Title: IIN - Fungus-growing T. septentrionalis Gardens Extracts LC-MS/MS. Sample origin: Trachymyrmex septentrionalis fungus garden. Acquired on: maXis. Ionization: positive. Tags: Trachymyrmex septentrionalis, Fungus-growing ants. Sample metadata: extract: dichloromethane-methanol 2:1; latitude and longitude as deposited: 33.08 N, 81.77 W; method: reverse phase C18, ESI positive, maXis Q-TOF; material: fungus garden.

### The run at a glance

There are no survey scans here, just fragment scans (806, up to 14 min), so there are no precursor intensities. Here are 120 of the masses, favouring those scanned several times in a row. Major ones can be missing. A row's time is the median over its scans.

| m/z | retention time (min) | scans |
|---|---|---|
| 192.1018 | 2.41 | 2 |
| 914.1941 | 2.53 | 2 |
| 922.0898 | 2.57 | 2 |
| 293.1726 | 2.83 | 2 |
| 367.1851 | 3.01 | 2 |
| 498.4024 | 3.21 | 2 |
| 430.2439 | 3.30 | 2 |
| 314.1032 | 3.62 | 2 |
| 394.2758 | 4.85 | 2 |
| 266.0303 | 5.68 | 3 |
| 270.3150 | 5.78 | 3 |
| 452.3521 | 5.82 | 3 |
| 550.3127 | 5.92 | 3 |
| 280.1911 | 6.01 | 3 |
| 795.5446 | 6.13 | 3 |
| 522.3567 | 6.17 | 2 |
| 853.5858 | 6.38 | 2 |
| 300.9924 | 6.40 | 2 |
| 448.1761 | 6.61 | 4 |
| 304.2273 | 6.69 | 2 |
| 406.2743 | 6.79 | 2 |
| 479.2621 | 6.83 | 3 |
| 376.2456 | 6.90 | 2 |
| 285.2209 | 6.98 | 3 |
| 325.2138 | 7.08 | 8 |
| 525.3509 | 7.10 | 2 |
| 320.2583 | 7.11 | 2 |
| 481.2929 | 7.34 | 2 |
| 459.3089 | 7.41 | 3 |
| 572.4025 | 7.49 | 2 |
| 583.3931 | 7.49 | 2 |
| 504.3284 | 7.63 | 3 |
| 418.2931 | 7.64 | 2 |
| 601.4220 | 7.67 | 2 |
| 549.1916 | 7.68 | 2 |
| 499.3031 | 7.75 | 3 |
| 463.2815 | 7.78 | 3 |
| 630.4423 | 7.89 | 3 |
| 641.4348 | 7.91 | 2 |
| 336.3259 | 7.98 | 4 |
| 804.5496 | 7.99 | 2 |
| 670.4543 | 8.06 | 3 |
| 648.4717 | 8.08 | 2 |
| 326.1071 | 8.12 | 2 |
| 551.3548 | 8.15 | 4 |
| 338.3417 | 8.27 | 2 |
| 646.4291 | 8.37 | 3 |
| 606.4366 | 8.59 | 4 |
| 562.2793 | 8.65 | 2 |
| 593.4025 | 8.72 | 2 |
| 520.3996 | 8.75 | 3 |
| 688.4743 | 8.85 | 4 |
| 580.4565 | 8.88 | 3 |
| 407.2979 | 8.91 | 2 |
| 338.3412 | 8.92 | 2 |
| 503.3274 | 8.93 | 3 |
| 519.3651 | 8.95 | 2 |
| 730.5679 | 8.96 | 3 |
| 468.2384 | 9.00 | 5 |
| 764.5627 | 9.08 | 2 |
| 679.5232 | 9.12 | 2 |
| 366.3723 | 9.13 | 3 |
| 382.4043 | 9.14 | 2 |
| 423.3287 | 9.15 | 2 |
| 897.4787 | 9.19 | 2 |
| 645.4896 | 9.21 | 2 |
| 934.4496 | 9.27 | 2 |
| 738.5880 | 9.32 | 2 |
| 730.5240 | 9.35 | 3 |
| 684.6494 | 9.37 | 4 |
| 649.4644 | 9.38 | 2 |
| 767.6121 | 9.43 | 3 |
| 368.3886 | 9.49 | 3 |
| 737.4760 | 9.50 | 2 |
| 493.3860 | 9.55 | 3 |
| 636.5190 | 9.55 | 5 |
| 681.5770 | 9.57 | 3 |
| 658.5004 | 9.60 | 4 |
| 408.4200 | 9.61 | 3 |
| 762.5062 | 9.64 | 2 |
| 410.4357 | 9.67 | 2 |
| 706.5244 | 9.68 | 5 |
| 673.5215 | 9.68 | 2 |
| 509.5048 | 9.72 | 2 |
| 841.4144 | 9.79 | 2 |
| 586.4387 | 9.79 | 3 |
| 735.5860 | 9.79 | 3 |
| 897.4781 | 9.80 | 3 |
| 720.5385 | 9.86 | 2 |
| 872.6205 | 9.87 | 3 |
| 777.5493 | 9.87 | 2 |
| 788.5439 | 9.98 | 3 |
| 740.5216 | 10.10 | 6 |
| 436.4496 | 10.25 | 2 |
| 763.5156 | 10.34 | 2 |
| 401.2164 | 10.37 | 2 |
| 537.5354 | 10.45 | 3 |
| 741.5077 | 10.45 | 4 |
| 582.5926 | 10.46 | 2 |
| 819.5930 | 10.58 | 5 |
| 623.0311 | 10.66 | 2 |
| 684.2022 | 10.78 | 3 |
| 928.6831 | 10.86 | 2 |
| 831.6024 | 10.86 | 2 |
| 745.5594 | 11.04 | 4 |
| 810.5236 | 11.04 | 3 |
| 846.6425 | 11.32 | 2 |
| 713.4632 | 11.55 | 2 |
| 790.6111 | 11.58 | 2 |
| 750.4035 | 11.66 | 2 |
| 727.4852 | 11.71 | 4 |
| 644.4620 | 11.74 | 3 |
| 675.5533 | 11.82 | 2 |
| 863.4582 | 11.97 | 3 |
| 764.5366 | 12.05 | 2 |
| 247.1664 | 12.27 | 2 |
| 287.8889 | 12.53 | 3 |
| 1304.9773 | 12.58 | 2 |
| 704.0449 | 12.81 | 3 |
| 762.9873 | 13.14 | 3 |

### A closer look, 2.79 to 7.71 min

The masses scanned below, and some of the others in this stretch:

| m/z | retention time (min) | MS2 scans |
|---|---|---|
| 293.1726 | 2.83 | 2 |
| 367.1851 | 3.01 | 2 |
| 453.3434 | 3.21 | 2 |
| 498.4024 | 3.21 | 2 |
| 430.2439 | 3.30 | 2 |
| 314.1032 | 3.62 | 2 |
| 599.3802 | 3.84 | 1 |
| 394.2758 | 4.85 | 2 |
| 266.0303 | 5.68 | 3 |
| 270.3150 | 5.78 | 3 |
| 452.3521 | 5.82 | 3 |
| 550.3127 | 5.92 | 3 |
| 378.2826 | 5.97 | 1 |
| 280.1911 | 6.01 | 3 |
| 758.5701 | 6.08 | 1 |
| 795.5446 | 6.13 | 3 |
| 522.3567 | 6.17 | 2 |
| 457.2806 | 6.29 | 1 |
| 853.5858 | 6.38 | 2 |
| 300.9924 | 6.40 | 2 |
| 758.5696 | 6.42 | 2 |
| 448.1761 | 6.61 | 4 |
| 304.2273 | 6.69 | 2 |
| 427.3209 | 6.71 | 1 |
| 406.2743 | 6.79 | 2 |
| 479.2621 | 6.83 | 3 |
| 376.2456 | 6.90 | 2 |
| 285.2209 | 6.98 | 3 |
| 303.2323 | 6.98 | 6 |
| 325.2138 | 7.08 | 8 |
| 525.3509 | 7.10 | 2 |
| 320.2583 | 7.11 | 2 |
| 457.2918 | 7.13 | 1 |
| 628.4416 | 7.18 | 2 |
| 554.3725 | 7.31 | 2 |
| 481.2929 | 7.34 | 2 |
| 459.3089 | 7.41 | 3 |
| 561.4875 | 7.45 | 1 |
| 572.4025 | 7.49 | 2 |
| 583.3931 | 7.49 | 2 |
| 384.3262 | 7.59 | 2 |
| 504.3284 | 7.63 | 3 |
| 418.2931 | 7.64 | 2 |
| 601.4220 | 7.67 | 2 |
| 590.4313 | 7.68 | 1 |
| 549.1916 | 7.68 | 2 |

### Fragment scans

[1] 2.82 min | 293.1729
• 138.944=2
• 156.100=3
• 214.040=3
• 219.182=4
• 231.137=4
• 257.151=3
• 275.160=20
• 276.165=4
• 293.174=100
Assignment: Ion C15H26NaO4+, likely [M+Na]+ of C15H26O4; structure open. Estimated probability 0.93. Class: Prenol lipids.
Annotated peaks: 275.160 = C15H24NaO3+ loss of H2O | 293.174 = precursor

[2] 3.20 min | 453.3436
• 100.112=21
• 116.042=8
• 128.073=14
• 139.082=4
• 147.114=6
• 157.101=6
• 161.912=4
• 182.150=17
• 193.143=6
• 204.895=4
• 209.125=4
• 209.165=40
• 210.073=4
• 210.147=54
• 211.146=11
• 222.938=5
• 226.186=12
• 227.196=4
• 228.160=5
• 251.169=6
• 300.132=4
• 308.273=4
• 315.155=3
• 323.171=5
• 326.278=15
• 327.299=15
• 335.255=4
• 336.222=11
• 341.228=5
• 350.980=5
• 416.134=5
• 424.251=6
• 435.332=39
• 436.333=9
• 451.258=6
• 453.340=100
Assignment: The ion is C24H45N4O4+. Estimated probability 1.00. Class: Lactams.
Annotated peaks: 100.112 = C6H14N+ | 147.114 = C6H15N2O2+ | 157.101 = C12H13+ | 193.143 = C9H21O4+ | 209.125 = C6H17N4O4+ | 209.165 = C12H21N2O+ | 211.146 = C16H19+ | 228.160 = C12H22NO3+ | 326.278 = C18H36N3O2+ | 327.299 = C19H39N2O2+ | 335.255 = C21H35O3+ | 435.332 = C24H43N4O3+ loss of H2O | 453.340 = precursor

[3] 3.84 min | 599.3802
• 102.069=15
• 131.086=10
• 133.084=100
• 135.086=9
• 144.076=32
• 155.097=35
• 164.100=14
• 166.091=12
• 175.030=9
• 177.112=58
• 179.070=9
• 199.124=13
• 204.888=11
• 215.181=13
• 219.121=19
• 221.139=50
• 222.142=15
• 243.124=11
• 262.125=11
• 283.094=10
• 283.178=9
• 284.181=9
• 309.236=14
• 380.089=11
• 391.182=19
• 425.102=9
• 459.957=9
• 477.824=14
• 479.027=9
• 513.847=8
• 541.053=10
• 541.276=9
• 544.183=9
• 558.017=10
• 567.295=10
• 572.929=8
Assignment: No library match. No formula scored well. Small ions: 144.076 C5H10N3O2+, 131.086 C10H11+.

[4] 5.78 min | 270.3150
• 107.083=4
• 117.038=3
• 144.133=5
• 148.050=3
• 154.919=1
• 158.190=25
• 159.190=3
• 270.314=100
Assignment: The ion is C18H40N+. Estimated probability 0.95. Class: Organonitrogen compounds.
Annotated peaks: 158.190 = C10H24N+ | 270.314 = precursor

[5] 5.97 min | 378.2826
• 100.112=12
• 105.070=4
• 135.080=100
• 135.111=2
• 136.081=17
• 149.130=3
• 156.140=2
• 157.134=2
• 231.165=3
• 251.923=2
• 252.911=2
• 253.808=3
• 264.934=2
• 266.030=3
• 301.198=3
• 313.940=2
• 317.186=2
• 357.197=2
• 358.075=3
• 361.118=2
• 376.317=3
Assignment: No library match. Formula candidates: C19H40NO6+, score 0.11; C23H40NOS+, score 0.08. Small ions: 100.112 C6H14N+.

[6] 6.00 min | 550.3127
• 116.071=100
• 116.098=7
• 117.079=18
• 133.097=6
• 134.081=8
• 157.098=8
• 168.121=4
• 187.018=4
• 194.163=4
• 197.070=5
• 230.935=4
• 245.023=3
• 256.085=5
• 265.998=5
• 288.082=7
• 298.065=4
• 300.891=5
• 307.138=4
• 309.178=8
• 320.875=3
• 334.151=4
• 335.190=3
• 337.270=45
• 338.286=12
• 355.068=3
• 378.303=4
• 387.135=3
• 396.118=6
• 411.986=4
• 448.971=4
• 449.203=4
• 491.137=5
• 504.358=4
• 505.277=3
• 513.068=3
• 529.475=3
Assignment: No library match. No formula scored well. Small ions: 134.081 C5H12NO3+, 116.071 C5H10NO2+.

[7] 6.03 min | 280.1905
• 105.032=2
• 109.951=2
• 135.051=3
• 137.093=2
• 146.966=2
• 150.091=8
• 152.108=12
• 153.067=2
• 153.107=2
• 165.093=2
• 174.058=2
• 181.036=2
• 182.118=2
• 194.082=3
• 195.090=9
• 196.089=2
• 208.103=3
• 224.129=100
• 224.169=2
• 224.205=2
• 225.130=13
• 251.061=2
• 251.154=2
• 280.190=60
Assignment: Ion C16H26NO3+, likely [M+H]+ of C16H25NO3; structure open. Estimated probability 0.94.
Annotated peaks: 150.091 = C9H12NO+ | 152.108 = C9H14NO+ | 224.129 = C12H18NO3+ loss of C4H8 | 280.190 = precursor

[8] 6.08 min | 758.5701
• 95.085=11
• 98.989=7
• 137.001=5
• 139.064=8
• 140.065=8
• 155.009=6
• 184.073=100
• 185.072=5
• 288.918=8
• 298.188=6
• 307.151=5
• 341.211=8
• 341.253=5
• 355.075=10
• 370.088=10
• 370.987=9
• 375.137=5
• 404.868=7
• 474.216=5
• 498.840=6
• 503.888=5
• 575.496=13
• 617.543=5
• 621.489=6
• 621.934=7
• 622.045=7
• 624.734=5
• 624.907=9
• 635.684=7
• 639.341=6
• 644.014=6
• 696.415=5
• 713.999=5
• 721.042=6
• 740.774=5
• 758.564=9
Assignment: The ion is C42H81NO8P+. Estimated probability 1.00. Class: Glycerophospholipids.
Annotated peaks: 95.085 = C7H11+ | 137.001 = C3H6O4P+ | 155.009 = C3H8O5P+ | 184.073 = C5H15NO4P+ | 758.564 = precursor

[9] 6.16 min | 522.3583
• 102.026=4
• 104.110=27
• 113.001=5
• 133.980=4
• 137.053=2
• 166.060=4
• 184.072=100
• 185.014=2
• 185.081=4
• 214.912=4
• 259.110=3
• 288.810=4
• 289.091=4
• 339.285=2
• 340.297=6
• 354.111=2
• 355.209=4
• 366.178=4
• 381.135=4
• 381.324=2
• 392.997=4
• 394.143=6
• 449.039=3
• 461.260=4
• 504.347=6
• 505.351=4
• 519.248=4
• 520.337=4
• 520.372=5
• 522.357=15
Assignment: The ion is C26H53NO7P+. Estimated probability 1.00. Class: Glycerophospholipids.
Annotated peaks: 113.001 = CH6O4P+ | 184.072 = C5H15NO4P+ | 504.347 = C26H51NO6P+ loss of H2O | 522.357 = precursor

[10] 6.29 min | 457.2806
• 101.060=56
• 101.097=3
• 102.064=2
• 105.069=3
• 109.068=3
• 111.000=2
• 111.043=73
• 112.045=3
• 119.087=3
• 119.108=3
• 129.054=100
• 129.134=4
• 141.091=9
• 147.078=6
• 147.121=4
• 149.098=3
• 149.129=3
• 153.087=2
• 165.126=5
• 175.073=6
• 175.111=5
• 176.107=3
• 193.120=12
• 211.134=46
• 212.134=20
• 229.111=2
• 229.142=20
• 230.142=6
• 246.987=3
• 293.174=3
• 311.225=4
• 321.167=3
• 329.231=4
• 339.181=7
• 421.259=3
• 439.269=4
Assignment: Ion formula probably C24H41O8+. Estimated probability 0.82.
Annotated peaks: 101.060 = C5H9O2+ | 111.043 = C6H7O2+ | 129.054 = C6H9O3+ | 141.091 = C8H13O2+ | 175.111 = C12H15O+ | 211.134 = C12H19O3+ | 229.142 = C12H21O4+ | 339.181 = C18H27O6+

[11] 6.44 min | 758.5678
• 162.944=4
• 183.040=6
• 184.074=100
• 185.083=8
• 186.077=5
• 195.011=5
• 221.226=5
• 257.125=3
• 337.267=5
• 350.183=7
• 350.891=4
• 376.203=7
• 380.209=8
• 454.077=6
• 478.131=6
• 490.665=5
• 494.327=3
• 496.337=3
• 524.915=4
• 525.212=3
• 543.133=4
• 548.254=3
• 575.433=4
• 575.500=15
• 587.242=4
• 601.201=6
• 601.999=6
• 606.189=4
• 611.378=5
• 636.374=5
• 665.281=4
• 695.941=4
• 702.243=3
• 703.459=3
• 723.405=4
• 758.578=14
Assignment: Lipid: PC 34:2 (C42H80NO8P, [M+H]+).
Annotated peaks: 183.040 = C5H12O5P+ | 221.226 = C16H29+

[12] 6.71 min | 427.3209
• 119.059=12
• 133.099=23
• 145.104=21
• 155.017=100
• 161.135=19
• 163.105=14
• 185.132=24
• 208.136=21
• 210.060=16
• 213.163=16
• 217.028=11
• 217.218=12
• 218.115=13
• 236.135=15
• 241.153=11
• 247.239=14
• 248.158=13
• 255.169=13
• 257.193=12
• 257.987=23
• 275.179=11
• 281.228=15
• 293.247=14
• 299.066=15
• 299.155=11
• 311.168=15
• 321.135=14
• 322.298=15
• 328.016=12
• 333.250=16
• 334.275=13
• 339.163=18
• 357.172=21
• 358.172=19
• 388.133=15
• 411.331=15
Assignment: Ion formula probably C28H43O3+. Much of the strong signal is not assigned to this ion.

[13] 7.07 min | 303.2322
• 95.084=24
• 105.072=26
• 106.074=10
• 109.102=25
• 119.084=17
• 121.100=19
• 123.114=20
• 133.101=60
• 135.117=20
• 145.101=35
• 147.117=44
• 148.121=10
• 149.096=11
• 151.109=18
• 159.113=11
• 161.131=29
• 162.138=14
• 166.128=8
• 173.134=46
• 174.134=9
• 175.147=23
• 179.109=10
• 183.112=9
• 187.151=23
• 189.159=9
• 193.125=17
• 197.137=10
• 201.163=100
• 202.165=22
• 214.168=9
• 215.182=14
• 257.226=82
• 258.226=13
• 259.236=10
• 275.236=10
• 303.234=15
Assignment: The ion is C20H31O2+. Estimated probability 1.00. Class: Prenol lipids.
Candidates for C20H30O2 [M+H]+, with the chance of each: (5xi,9xi,13alpha)-Pimara-7,15-dien-18-oic acid, C=CC1(C)CCC2C(=CCC3C(C)(C(=O)O)CCCC23C)C1 (11%) | not listed (89%)
Annotated peaks: 95.084 = C7H11+ | 109.102 = C8H13+ | 133.101 = C10H13+ | 135.117 = C10H15+ | 145.101 = C11H13+ | 147.117 = C11H15+ | 149.096 = C10H13O+ | 173.134 = C13H17+ | 175.147 = C13H19+ | 201.163 = C15H21+ | 257.226 = C19H29+ loss of CH2O2 | 275.236 = C19H31O+ loss of CO | 303.234 = precursor

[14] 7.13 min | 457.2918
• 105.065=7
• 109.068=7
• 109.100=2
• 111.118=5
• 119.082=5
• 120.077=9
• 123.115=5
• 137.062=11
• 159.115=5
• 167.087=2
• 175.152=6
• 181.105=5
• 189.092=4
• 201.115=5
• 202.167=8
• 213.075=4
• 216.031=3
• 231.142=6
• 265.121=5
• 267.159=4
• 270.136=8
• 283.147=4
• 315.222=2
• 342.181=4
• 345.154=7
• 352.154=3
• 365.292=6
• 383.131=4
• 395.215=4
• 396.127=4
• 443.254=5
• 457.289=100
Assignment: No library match. No formula scored well. Small ions: 111.118 C8H15+, 105.065 C3H9N2O2+.

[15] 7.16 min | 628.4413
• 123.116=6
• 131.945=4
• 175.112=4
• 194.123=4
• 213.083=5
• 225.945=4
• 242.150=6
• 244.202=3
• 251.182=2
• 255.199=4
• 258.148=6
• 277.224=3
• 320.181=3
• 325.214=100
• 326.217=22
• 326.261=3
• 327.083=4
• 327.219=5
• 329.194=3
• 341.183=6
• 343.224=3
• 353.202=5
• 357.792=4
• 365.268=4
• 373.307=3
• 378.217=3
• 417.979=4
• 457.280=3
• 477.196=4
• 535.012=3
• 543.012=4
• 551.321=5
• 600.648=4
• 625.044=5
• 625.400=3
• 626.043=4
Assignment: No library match. Formula candidates: C34H62NO9+, score 0.17.

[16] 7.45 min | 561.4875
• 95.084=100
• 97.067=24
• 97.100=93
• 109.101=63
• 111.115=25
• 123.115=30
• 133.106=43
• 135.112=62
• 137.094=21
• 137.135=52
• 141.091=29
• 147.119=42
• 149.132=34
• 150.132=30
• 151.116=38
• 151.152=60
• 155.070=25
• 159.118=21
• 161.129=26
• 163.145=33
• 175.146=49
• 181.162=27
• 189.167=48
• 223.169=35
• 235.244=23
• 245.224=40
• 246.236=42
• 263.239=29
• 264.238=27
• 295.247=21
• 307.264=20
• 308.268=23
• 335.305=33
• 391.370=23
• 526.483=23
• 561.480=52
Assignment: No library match. No formula scored well. Small ions: 159.118 C12H15+, 135.112 C5H15N2O2+, 97.100 C7H13+.

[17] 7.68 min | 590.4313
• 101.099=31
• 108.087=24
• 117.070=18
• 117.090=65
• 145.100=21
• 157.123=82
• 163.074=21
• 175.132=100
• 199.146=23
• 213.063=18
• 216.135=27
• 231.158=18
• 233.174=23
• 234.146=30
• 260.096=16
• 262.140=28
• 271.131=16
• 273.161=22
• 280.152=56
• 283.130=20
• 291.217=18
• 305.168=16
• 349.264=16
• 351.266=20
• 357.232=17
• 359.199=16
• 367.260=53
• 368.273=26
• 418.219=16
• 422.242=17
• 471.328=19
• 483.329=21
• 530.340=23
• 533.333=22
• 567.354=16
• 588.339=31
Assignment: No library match. No formula scored well. Small ions: 157.123 C9H17O2+, 117.070 C9H9+.

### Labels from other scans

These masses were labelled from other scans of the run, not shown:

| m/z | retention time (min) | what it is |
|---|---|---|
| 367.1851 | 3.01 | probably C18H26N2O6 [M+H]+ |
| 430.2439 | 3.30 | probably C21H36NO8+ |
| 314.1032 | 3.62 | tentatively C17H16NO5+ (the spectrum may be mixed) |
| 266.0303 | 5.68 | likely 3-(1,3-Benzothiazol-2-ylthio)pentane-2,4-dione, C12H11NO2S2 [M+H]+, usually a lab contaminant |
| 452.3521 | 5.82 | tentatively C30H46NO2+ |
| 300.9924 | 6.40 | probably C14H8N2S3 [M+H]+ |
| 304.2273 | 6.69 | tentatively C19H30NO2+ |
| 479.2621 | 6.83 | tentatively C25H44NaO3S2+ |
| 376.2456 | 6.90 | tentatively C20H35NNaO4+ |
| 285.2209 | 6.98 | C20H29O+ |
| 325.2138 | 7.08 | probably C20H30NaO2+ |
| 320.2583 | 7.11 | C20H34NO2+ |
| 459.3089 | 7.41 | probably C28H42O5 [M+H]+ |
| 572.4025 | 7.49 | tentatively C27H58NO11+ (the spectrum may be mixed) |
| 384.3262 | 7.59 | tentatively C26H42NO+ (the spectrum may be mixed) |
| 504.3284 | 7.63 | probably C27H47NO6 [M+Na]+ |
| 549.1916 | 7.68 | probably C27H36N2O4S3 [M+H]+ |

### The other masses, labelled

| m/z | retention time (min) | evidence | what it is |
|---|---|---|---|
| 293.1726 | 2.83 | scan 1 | probably C15H26O4 [M+Na]+ |
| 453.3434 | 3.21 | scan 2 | C24H45N4O4+ |
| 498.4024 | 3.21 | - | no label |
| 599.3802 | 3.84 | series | likely a PEG-type polymer or detergent, one of a series with steps of C2H4O |
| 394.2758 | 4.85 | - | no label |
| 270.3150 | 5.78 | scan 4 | C18H40N+ |
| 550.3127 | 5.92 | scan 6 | no label |
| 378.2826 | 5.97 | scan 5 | no label |
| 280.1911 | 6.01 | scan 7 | probably C16H25NO3 [M+H]+ |
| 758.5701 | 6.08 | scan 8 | C42H81NO8P+ |
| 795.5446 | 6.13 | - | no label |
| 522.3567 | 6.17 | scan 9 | C26H53NO7P+ |
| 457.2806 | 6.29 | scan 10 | tentatively C24H41O8+ |
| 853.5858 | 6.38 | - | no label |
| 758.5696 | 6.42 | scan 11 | PC 34:2, C42H80NO8P [M+H]+ |
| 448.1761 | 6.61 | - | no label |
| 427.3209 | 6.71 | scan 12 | tentatively C28H43O3+ (the spectrum may be mixed) |
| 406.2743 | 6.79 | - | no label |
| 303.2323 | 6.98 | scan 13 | C20H31O2+ |
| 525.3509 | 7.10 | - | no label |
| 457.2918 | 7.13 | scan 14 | no label |
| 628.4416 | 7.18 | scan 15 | no label |
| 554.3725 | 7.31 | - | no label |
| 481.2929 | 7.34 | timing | probably [M+Na]+ of the molecule that gives 459.3089 (C28H42O5) |
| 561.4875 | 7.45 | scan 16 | no label |
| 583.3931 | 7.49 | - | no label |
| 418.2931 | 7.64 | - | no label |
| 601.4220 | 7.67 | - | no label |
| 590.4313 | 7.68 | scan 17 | no label |

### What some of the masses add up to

- At 7.41 min, 2 masses probably come from one molecule, C28H42O5: 459.3089 [M+H]+ and 481.2929 [M+Na]+.